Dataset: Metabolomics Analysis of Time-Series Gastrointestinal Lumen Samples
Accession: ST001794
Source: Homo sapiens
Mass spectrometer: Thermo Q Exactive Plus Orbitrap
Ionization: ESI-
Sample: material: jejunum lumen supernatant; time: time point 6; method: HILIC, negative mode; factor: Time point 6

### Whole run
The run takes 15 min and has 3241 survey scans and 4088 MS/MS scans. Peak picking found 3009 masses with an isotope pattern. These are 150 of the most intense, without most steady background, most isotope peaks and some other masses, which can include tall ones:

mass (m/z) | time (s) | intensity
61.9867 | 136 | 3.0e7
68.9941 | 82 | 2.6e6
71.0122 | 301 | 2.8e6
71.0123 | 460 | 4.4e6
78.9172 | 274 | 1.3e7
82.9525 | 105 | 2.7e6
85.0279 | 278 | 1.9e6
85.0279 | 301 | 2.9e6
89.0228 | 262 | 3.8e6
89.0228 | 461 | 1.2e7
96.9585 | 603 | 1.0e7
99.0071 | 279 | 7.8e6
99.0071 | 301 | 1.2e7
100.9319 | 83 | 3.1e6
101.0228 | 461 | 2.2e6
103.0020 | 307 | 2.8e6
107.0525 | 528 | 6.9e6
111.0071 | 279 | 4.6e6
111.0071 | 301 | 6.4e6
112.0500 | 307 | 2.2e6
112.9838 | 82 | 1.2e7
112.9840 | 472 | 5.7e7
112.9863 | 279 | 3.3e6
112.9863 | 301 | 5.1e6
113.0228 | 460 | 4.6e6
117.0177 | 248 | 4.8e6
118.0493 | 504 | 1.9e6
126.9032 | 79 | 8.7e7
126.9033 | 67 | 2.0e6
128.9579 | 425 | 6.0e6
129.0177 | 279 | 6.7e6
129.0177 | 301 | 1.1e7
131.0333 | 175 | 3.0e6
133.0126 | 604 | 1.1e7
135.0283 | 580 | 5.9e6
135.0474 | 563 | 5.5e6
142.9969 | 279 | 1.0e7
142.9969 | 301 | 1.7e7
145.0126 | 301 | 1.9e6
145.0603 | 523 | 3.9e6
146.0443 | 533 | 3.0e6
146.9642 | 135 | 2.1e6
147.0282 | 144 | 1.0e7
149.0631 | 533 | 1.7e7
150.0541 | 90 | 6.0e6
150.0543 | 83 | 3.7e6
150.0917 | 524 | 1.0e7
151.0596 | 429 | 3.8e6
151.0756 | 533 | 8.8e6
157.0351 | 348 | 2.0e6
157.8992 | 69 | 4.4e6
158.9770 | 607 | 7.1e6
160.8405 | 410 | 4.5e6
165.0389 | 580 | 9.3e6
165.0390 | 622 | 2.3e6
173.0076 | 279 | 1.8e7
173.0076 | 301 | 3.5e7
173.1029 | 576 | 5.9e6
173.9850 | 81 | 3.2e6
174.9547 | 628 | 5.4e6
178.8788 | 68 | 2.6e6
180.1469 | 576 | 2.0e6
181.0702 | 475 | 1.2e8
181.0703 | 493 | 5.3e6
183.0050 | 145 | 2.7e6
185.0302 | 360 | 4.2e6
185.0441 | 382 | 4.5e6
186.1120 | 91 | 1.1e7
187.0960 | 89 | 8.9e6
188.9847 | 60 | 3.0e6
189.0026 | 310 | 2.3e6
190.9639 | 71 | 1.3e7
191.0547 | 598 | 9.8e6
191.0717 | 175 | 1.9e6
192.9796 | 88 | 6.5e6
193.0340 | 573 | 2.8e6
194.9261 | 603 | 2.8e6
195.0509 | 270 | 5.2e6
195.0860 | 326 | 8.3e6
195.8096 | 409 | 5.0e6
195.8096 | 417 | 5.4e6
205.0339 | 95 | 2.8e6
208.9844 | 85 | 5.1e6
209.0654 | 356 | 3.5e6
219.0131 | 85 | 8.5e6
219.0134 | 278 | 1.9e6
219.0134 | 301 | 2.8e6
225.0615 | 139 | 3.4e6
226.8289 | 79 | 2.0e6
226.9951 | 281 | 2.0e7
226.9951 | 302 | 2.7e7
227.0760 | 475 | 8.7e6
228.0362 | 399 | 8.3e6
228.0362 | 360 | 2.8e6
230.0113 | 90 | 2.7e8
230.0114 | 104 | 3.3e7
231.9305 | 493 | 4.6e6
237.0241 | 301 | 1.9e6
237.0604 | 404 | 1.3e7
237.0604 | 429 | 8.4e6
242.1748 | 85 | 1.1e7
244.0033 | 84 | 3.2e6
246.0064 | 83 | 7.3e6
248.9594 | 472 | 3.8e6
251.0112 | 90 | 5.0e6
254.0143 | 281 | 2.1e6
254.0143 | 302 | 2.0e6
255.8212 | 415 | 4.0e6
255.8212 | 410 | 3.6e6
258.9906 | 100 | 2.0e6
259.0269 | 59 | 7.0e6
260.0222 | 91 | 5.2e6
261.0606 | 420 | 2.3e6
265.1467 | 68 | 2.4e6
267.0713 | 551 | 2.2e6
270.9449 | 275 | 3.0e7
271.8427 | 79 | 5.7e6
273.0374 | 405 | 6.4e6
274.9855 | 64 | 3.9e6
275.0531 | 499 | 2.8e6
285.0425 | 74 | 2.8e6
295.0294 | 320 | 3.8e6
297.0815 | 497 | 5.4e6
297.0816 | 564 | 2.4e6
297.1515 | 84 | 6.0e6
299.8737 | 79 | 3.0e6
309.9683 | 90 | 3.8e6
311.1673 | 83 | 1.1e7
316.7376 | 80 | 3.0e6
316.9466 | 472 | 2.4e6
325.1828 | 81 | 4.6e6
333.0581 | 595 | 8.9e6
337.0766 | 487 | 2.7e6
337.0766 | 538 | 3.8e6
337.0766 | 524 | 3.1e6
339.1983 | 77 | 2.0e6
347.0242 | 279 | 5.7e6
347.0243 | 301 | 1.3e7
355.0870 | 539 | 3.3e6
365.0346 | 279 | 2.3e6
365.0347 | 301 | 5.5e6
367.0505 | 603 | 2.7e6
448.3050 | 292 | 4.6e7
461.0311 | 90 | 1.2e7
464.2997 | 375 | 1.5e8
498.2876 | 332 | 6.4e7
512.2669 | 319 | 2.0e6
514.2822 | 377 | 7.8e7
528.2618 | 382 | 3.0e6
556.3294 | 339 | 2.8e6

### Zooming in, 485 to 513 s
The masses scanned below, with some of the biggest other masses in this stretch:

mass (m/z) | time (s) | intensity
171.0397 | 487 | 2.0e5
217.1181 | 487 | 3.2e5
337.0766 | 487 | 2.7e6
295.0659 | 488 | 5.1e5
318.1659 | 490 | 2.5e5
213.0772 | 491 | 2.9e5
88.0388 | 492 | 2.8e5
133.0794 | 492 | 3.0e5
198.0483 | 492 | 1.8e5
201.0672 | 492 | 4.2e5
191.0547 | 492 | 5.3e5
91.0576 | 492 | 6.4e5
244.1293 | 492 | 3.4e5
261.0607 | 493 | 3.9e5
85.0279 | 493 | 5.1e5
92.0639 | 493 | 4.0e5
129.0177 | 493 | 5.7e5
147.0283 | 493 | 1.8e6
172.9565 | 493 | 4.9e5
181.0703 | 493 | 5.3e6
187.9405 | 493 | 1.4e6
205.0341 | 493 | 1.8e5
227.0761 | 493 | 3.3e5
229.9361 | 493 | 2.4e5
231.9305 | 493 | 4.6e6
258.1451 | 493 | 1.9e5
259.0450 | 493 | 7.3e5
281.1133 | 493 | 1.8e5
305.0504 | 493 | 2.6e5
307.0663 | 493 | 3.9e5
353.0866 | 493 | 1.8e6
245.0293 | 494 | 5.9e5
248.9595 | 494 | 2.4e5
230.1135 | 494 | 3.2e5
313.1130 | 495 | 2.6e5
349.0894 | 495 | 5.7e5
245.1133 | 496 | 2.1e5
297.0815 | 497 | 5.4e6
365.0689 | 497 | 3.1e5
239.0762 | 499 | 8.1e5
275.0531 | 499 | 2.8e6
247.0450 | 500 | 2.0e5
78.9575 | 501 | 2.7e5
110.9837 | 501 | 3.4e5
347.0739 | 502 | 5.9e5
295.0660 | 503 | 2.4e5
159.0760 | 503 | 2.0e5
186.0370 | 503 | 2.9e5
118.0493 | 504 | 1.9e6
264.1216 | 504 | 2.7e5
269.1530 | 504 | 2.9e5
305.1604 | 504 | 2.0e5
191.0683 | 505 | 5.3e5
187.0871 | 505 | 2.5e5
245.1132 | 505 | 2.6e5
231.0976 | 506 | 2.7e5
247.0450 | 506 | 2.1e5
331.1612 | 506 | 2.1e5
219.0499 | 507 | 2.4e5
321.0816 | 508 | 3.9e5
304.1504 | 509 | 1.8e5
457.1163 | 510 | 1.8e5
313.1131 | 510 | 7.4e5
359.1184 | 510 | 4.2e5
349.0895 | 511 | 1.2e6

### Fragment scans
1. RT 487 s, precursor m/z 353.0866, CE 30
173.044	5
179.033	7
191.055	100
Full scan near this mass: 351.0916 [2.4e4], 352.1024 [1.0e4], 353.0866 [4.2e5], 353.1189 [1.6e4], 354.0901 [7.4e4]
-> [M-H]- of C16H18O9, probably Chlorogenic Acid, O=C(C=Cc1ccc(O)c(O)c1)OC1CC(O)(C(=O)O)CC(O)C1O. Likely class: Organooxygen compounds.
Possible structures for C16H18O9 [M-H]- (probability):
  Chlorogenic Acid, O=C(C=Cc1ccc(O)c(O)c1)OC1CC(O)(C(=O)O)CC(O)C1O, p=89%
  none of these, p=11%
Peak formulas, by exact mass:
  191.055: C7H11O6- quinate
  179.033: C9H7O4- caffeate
  173.044: C7H9O5- from *C1CC(O)(C(=O)O)CC(O)C1O

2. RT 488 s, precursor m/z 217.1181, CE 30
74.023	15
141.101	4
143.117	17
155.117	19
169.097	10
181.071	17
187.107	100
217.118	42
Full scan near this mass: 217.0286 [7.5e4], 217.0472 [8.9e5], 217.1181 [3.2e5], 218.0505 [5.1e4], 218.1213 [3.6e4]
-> Likely formula C9H18N2O4 ([M-H]-, ion C9H17N2O4-). Likely class: Carboxylic acids and derivatives.
Possible structures for C9H18N2O4 [M-H]- (probability):
  Leu-Ser, CC(C)CC(N)C(=O)NC(CO)C(=O)O, p=16%
  isoleucylserine, CCC(C)C(N)C(=O)NC(CO)C(=O)O, p=11%
  none of these, p=73%
Peak formulas, by exact mass:
  217.118: C9H17N2O4- (precursor)
  187.107: C8H15N2O3- loss of CH2O
  169.097: C8H13N2O2- loss of CH4O2
  155.117: C8H15N2O- loss of CH2O3
  143.117: C7H15N2O- loss of C2H2O3
  74.023: C2H4NO2-

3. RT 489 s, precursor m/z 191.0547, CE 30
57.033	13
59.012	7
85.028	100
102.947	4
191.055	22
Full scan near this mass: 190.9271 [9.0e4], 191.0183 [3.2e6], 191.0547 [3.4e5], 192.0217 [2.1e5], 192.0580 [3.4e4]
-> [M-H]- of C7H12O6, probably Quinic acid, O=C(O)C1(O)CC(O)C(O)C(O)C1. The spectrum may be mixed.
Possible structures for C7H12O6 [M-H]- (probability):
  Quinic acid, O=C(O)C1(O)CC(O)C(O)C(O)C1, p=80%
  none of these, p=20%
Peak formulas, by exact mass:
  191.055: C7H11O6- (precursor)
  85.028: C4H5O2-
  59.012: C2H3O2- acetate or sugar cross-ring ion
  57.033: C3H5O-

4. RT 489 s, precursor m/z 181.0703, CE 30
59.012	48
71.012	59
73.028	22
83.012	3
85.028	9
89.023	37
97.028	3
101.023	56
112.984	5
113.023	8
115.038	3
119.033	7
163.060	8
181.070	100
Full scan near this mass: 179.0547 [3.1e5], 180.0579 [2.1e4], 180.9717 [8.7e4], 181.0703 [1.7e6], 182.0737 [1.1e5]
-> Tentative: Mannitol (C6H14O6, [M-H]-), OCC(O)C(O)C(O)C(O)CO, or a close isomer. Belongs to Organic oxygen compounds / Organooxygen compounds.
Peak formulas, by exact mass:
  181.070: C6H13O6- (precursor)
  163.060: C6H11O5- loss of H2O
  119.033: C4H7O4- loss of C2H6O2
  115.038: C5H7O3-
  113.023: C5H5O3-
  101.023: C4H5O3-
  97.028: C5H5O2-
  89.023: C3H5O3- loss of C3H8O3
  85.028: C4H5O2-
  83.012: C4H3O2-
  73.028: C3H5O2-
  71.012: C3H3O2-
  59.012: C2H3O2-

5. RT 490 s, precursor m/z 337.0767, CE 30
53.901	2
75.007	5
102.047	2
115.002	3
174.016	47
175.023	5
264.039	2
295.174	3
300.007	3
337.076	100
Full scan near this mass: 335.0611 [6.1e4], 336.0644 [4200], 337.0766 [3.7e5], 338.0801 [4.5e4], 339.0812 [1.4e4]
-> Tentatively ascorbyl glucoside, O=C1OC(C(O)CO)C(O)=C1OC1OC(CO)C(O)C(O)C1O or a related isomer (C12H18O11, [M-H]-).
Peak formulas, by exact mass:
  337.076: C12H17O11- (precursor)
  175.023: C6H7O6-
  115.002: C4H3O4-
  75.007: C2H3O3-

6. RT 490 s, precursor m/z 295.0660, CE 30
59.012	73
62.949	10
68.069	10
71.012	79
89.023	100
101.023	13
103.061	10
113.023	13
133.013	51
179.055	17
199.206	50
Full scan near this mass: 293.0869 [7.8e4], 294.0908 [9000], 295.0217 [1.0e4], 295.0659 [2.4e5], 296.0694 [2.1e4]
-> Likely formula C10H16O10 ([M-H]-, ion C10H15O10-).
Possible structures for C10H16O10 [M-H]- (probability):
  Malic acid-1-O-glucopyranoside, O=C(O)CC(OC1OC(CO)C(O)C(O)C1O)C(=O)O, p=11%
  O=C(O)CC(O)C(=O)OCC1(O)OC(CO)C(O)C1O (in silico), p=7%
  O=C(O)CC(O)C(=O)OCC1OC(O)C(O)C(O)C1O, p=7%
  O=CC(OC(=O)C(O)CC(=O)O)C(O)C(O)C(O)CO, p=5%
  none of these, p=70%
Peak formulas, by exact mass:
  179.055: C6H11O6-
  133.013: C4H5O5-
  113.023: C5H5O3-
  101.023: C4H5O3-
  89.023: C3H5O3-
  71.012: C3H3O2-
  59.012: C2H3O2-

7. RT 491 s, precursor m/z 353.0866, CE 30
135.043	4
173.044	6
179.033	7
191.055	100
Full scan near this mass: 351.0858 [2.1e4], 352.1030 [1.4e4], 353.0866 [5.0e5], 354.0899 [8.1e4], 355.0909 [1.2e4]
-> [M-H]- of C16H18O9, probably Chlorogenic Acid, O=C(C=Cc1ccc(O)c(O)c1)OC1CC(O)(C(=O)O)CC(O)C1O. Likely class: Organooxygen compounds.
Possible structures for C16H18O9 [M-H]- (probability):
  Chlorogenic Acid, O=C(C=Cc1ccc(O)c(O)c1)OC1CC(O)(C(=O)O)CC(O)C1O, p=89%
  none of these, p=11%
Peak formulas, by exact mass:
  191.055: C7H11O6- quinate
  179.033: C9H7O4- caffeate
  173.044: C7H9O5- from *C1CC(O)(C(=O)O)CC(O)C1O

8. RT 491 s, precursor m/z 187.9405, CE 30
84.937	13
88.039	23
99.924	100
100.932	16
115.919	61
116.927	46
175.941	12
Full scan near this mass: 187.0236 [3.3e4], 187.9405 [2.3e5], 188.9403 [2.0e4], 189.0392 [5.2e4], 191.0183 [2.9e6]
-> Reads as inorganic or metal-containing ion.

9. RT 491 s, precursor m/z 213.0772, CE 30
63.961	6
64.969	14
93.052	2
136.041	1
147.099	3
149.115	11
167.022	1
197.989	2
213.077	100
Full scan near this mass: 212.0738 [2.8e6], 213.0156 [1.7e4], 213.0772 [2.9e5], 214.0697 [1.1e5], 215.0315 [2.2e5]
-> By mass alone: 149.115 C7H17O3-. Ranked ion formulas (unconfirmed): C7H17O5S-, score 0.36. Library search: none.

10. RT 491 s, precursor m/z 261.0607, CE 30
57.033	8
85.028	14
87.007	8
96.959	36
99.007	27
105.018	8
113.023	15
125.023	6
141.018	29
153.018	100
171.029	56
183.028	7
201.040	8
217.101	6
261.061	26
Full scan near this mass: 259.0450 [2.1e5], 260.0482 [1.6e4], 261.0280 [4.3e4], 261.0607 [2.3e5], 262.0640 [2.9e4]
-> Likely formula C10H14O8 ([M-H]-, ion C10H13O8-).
Peak formulas, by exact mass:
  261.061: C10H13O8- (precursor)
  201.040: C8H9O6- loss of C2H4O2
  183.028: C8H7O5- loss of C2H6O3
  171.029: C7H7O5- loss of C3H6O3
  153.018: C7H5O4-
  141.018: C6H5O4-
  125.023: C6H5O3-
  113.023: C5H5O3-
  105.018: C3H5O4-
  99.007: C4H3O3-
  87.007: C3H3O3-
  85.028: C4H5O2-
  57.033: C3H5O-

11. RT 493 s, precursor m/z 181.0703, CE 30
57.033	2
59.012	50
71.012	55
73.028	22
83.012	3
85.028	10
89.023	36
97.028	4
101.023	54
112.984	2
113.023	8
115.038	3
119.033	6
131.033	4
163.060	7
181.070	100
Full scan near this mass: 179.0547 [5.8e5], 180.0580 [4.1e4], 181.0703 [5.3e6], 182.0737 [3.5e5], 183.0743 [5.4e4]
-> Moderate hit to Mannitol, OCC(O)C(O)C(O)C(O)CO; C6H14O6 as [M-H]-. The formula is firmer than the structure. Isomers are not excluded.
Peak formulas, by exact mass:
  181.070: C6H13O6- (precursor)
  163.060: C6H11O5- loss of H2O
  131.033: C5H7O4-
  119.033: C4H7O4- loss of C2H6O2
  115.038: C5H7O3-
  113.023: C5H5O3-
  101.023: C4H5O3-
  97.028: C5H5O2-
  89.023: C3H5O3- loss of C3H8O3
  85.028: C4H5O2-
  83.012: C4H3O2-
  73.028: C3H5O2-
  71.012: C3H3O2-
  59.012: C2H3O2-
  57.033: C3H5O-

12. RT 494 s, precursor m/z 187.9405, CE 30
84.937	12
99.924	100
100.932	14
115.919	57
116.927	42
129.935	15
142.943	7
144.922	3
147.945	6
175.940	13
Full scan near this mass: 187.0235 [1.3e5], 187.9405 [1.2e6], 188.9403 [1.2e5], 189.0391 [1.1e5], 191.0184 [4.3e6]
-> Reads as inorganic or metal-containing ion.

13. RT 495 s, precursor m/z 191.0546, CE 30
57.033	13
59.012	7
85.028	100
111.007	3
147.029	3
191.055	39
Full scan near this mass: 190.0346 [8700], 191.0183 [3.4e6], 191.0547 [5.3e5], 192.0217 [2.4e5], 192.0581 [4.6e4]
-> [M-H]- of C7H12O6, probably Quinic acid, O=C(O)C1(O)CC(O)C(O)C(O)C1. The spectrum may be mixed.
Possible structures for C7H12O6 [M-H]- (probability):
  Quinic acid, O=C(O)C1(O)CC(O)C(O)C(O)C1, p=80%
  none of these, p=20%
Peak formulas, by exact mass:
  191.055: C7H11O6- (precursor)
  85.028: C4H5O2-
  59.012: C2H3O2- acetate or sugar cross-ring ion
  57.033: C3H5O-

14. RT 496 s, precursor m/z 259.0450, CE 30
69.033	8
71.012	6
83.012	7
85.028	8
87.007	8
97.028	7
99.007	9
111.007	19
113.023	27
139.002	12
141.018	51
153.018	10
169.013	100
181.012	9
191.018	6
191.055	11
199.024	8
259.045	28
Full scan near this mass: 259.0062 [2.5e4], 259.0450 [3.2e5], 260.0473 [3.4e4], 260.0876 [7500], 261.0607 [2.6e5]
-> Likely formula C10H12O8 ([M-H]-, ion C10H11O8-).
Peak formulas, by exact mass:
  259.045: C10H11O8- (precursor)
  199.024: C8H7O6- loss of C2H4O2
  191.018: C6H7O7- loss of C4H4O
  181.012: C8H5O5- loss of C2H6O3
  169.013: C7H5O5- loss of C3H6O3
  153.018: C7H5O4-
  141.018: C6H5O4-
  113.023: C5H5O3-
  111.007: C5H3O3-
  99.007: C4H3O3-
  97.028: C5H5O2-
  87.007: C3H3O3-
  85.028: C4H5O2-
  83.012: C4H3O2-
  71.012: C3H3O2-
  69.033: C4H5O-

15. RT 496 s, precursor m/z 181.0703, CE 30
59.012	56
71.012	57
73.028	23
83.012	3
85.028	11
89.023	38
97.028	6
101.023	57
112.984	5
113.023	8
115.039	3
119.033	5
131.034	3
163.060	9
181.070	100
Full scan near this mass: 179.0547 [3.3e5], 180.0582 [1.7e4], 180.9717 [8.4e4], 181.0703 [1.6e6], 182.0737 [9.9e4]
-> C6H14O6, [M-H]-: Mannitol or an isomer (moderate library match). OCC(O)C(O)C(O)C(O)CO Stereochemistry is not determined.
Peak formulas, by exact mass:
  181.070: C6H13O6- (precursor)
  163.060: C6H11O5- loss of H2O
  131.034: C5H7O4-
  119.033: C4H7O4- loss of C2H6O2
  115.039: C5H7O3-
  113.023: C5H5O3-
  101.023: C4H5O3-
  97.028: C5H5O2-
  89.023: C3H5O3- loss of C3H8O3
  85.028: C4H5O2-
  83.012: C4H3O2-
  73.028: C3H5O2-
  71.012: C3H3O2-
  59.012: C2H3O2-

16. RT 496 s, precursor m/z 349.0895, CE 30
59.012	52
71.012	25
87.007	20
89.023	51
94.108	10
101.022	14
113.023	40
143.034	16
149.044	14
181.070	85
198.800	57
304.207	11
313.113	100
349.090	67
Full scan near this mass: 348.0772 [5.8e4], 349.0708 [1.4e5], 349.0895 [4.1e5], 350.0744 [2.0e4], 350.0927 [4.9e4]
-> Tentative composition C17H17O8-. Another ion of the same compound would help confirm this.

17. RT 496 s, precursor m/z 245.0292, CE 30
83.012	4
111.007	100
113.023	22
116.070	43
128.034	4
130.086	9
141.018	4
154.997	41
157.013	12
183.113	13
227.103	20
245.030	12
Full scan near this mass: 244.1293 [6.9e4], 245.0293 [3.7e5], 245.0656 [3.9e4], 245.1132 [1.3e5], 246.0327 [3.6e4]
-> Tentative composition C9H9O8-.
Peak formulas, by exact mass:
  245.030: C9H9O8- (precursor)
  157.013: C6H5O5- loss of C3H4O3
  113.023: C5H5O3-
  111.007: C5H3O3-
  83.012: C4H3O2-

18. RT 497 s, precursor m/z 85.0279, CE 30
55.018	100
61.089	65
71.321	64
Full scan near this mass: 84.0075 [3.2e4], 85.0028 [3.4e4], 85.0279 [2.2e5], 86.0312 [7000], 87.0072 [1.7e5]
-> The ion is C4H5O2-. A better scan would help confirm this.

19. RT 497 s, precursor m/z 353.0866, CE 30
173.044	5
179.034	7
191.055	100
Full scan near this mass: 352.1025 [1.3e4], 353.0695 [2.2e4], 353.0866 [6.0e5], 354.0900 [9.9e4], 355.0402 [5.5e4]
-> [M-H]- of C16H18O9, probably Chlorogenic Acid, O=C(C=Cc1ccc(O)c(O)c1)OC1CC(O)(C(=O)O)CC(O)C1O. Likely class: Organooxygen compounds.
Possible structures for C16H18O9 [M-H]- (probability):
  Chlorogenic Acid, O=C(C=Cc1ccc(O)c(O)c1)OC1CC(O)(C(=O)O)CC(O)C1O, p=89%
  none of these, p=11%
Peak formulas, by exact mass:
  191.055: C7H11O6- quinate
  179.034: C9H7O4- caffeate
  173.044: C7H9O5- from *C1CC(O)(C(=O)O)CC(O)C1O

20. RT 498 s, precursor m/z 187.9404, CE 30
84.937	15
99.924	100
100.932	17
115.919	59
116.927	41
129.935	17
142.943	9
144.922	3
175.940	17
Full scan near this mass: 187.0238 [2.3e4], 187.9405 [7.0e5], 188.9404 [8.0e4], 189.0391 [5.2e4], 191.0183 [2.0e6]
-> Reads as inorganic or metal-containing ion.

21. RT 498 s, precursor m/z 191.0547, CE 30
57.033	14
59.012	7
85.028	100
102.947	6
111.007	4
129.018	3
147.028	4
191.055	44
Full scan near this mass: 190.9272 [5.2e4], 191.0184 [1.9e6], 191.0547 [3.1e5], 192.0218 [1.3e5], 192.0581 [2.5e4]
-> [M-H]- of C7H12O6, probably Quinic acid, O=C(O)C1(O)CC(O)C(O)C(O)C1. The spectrum may be mixed.
Possible structures for C7H12O6 [M-H]- (probability):
  Quinic acid, O=C(O)C1(O)CC(O)C(O)C(O)C1, p=81%
  none of these, p=19%
Peak formulas, by exact mass:
  191.055: C7H11O6- (precursor)
  147.028: C5H7O5- loss of C2H4O
  85.028: C4H5O2-
  59.012: C2H3O2- acetate or sugar cross-ring ion
  57.033: C3H5O-

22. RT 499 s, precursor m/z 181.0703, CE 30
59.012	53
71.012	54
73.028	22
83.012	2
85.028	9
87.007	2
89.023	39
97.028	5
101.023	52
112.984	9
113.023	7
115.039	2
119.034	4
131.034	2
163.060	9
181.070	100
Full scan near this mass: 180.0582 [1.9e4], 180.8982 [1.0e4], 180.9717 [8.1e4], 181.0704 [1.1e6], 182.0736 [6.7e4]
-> [M-H]- of C6H14O6. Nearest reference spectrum Mannitol, OCC(O)C(O)C(O)C(O)CO; the fit is partial, so an isomer is as likely.
Peak formulas, by exact mass:
  181.070: C6H13O6- (precursor)
  163.060: C6H11O5- loss of H2O
  131.034: C5H7O4-
  119.034: C4H7O4- loss of C2H6O2
  115.039: C5H7O3-
  113.023: C5H5O3-
  101.023: C4H5O3-
  97.028: C5H5O2-
  89.023: C3H5O3- loss of C3H8O3
  87.007: C3H3O3-
  85.028: C4H5O2-
  83.012: C4H3O2-
  73.028: C3H5O2-
  71.012: C3H3O2-
  59.012: C2H3O2-

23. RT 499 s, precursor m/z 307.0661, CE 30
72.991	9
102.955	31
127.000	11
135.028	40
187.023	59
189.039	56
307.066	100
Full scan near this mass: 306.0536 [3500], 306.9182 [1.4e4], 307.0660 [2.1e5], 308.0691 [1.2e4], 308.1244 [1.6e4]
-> The ion is C11H15O10-. Another ion of the same compound would help confirm this.
Peak formulas, by exact mass:
  307.066: C11H15O10- (precursor)
  189.039: C7H9O6-
  187.023: C7H7O6-
  135.028: C4H7O5-
  72.991: C2HO3-

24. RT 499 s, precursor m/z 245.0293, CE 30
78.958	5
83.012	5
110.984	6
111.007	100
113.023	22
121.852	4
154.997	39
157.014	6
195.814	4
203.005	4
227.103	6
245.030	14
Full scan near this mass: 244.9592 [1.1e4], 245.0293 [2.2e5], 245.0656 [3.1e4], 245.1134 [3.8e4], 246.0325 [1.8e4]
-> Tentative composition C9H9O8-.
Peak formulas, by exact mass:
  245.030: C9H9O8- (precursor)
  157.014: C6H5O5- loss of C3H4O3
  113.023: C5H5O3-
  111.007: C5H3O3-
  83.012: C4H3O2-

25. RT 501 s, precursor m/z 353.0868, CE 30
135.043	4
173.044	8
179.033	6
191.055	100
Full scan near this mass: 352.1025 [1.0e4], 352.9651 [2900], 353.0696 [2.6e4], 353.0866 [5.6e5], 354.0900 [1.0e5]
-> [M-H]- of C16H18O9, probably Chlorogenic Acid, O=C(C=Cc1ccc(O)c(O)c1)OC1CC(O)(C(=O)O)CC(O)C1O. Likely class: Organooxygen compounds.
Possible structures for C16H18O9 [M-H]- (probability):
  Chlorogenic Acid, O=C(C=Cc1ccc(O)c(O)c1)OC1CC(O)(C(=O)O)CC(O)C1O, p=89%
  none of these, p=11%
Peak formulas, by exact mass:
  191.055: C7H11O6- quinate
  179.033: C9H7O4- caffeate
  173.044: C7H9O5- from *C1CC(O)(C(=O)O)CC(O)C1O
  135.043: C8H7O2- from *C=Cc1ccc(O)c(O)c1

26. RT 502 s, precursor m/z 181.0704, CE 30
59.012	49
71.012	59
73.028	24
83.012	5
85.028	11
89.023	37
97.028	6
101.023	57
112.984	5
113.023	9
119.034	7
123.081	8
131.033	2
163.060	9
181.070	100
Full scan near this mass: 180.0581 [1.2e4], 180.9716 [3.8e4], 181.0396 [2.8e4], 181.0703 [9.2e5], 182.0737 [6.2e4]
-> C6H14O6, [M-H]-: Mannitol or an isomer (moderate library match). OCC(O)C(O)C(O)C(O)CO A positional isomer or stereoisomer could give the same spectrum. (Organic oxygen compounds > Organooxygen compounds).
Peak formulas, by exact mass:
  181.070: C6H13O6- (precursor)
  163.060: C6H11O5- loss of H2O
  131.033: C5H7O4-
  119.034: C4H7O4- loss of C2H6O2
  113.023: C5H5O3-
  101.023: C4H5O3-
  97.028: C5H5O2-
  89.023: C3H5O3- loss of C3H8O3
  85.028: C4H5O2-
  83.012: C4H3O2-
  73.028: C3H5O2-
  71.012: C3H3O2-
  59.012: C2H3O2-

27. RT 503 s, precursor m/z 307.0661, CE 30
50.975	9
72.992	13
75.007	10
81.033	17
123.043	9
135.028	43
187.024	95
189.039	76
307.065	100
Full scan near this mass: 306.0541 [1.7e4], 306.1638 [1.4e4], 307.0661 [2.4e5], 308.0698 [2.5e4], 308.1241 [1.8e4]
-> The ion is C11H15O10-. Another ion of the same compound would help confirm this.
Peak formulas, by exact mass:
  307.065: C11H15O10- (precursor)
  189.039: C7H9O6-
  187.024: C7H7O6-
  135.028: C4H7O5-
  123.043: C7H7O2-
  81.033: C5H5O-
  75.007: C2H3O3-
  72.992: C2HO3-

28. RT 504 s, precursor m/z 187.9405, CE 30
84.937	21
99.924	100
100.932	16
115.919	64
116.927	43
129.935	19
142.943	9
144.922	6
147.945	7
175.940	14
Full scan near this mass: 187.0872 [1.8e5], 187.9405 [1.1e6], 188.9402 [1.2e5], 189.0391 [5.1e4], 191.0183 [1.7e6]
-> Reads as inorganic or metal-containing ion.

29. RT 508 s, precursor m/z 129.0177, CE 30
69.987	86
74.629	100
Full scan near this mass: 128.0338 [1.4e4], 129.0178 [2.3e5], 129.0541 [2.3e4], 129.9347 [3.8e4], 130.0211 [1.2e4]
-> Tentative composition C5H5O4-. A better scan would help confirm this. Some main peaks are unassigned, so the spectrum may be mixed.

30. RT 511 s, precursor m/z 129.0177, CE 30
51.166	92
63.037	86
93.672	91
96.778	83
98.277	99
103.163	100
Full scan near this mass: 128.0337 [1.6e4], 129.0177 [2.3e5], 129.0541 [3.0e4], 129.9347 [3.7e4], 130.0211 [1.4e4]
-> Tentative composition C5H5O4-. A better scan would help confirm this. Some main peaks are unassigned, so the spectrum may be mixed.

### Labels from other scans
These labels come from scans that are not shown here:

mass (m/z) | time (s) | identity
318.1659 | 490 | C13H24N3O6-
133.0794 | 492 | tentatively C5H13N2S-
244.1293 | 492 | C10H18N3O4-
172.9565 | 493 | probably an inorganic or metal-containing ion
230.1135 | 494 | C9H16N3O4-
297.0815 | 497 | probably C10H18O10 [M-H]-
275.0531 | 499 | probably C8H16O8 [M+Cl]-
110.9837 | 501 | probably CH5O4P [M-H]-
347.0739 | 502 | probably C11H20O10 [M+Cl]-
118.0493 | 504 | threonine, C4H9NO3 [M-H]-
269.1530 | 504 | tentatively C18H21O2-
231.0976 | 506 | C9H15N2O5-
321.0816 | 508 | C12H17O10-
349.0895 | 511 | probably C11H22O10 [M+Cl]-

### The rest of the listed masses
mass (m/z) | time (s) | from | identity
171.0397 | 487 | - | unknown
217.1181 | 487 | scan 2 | probably C9H18N2O4 [M-H]-
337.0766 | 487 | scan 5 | tentatively ascorbyl glucoside or an isomer, C12H18O11 [M-H]-
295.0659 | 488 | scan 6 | probably C10H16O10 [M-H]-
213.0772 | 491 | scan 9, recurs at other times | unknown (perhaps background, or a peak's tail)
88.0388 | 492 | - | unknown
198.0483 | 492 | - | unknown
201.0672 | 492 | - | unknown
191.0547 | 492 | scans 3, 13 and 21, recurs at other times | likely Quinic acid, C7H12O6 [M-H]- (the spectrum may be mixed) (perhaps background, or a peak's tail)
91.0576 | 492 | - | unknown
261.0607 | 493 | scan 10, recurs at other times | probably C10H14O8 [M-H]- (perhaps background, or a peak's tail)
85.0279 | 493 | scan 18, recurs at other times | probably C4H5O2- (perhaps background, or a peak's tail)
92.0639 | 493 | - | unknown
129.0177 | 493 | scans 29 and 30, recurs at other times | tentatively C5H5O4- (the spectrum may be mixed) (perhaps background, or a peak's tail)
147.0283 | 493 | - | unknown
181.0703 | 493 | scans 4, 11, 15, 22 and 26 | tentatively Mannitol or an isomer, C6H14O6 [M-H]-
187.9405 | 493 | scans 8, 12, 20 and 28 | probably an inorganic or metal-containing ion
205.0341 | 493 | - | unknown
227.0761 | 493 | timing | probably [M+HCOO]- of the molecule that gives 181.0703 (tentatively Mannitol or an isomer)
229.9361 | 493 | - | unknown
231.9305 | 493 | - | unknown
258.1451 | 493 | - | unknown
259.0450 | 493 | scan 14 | probably C10H12O8 [M-H]-
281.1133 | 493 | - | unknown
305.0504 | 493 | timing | probably [M+HCOO]- of the molecule that gives 259.0450 (C10H12O8)
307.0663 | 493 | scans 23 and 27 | probably C11H15O10-
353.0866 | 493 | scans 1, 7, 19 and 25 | likely Chlorogenic Acid, C16H18O9 [M-H]-
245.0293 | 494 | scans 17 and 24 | tentatively C9H9O8-
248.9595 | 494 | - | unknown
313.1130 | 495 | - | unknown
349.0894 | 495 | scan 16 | tentatively C17H17O8-
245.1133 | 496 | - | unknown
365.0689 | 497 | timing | probably [M-H+HCOONa]- of the molecule that gives 297.0815 (C10H18O10)
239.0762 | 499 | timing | probably [M-H]- of the molecule that gives 275.0531 (C8H16O8)
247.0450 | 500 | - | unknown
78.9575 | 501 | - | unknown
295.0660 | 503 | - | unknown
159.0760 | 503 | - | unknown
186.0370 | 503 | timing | probably [M-H+HCOONa]- of the molecule that gives 118.0493 (threonine)
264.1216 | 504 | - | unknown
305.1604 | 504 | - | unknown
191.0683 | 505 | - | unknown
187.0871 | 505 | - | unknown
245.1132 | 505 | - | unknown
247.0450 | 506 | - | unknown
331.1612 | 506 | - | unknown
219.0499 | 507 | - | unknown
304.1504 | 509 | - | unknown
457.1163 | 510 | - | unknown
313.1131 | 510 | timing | probably [M-H]- of the molecule that gives 349.0895 (C11H22O10)
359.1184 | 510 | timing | probably [M+HCOO]- of the molecule that gives 349.0895 (C11H22O10)

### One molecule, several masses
- At 493 s, 2 masses probably come from one molecule, tentatively Mannitol or an isomer (C6H14O6): 181.0703 [M-H]- and 227.0761 [M+HCOO]-.
- At 493 s, 2 masses probably come from one molecule, C10H12O8: 259.0450 [M-H]- and 305.0504 [M+HCOO]-.
- At 497 s, 2 masses probably come from one molecule, C10H18O10: 297.0815 [M-H]- and 365.0689 [M-H+HCOONa]-.
- At 499 s, 2 masses probably come from one molecule, C8H16O8: 275.0531 [M+Cl]- and 239.0762 [M-H]-.
- At 504 s, 2 masses probably come from one molecule, threonine (C4H9NO3): 118.0493 [M-H]- and 186.0370 [M-H+HCOONa]-.
- At 511 s, 3 masses probably come from one molecule, C11H22O10: 349.0895 [M+Cl]-, 313.1131 [M-H]- and 359.1184 [M+HCOO]-.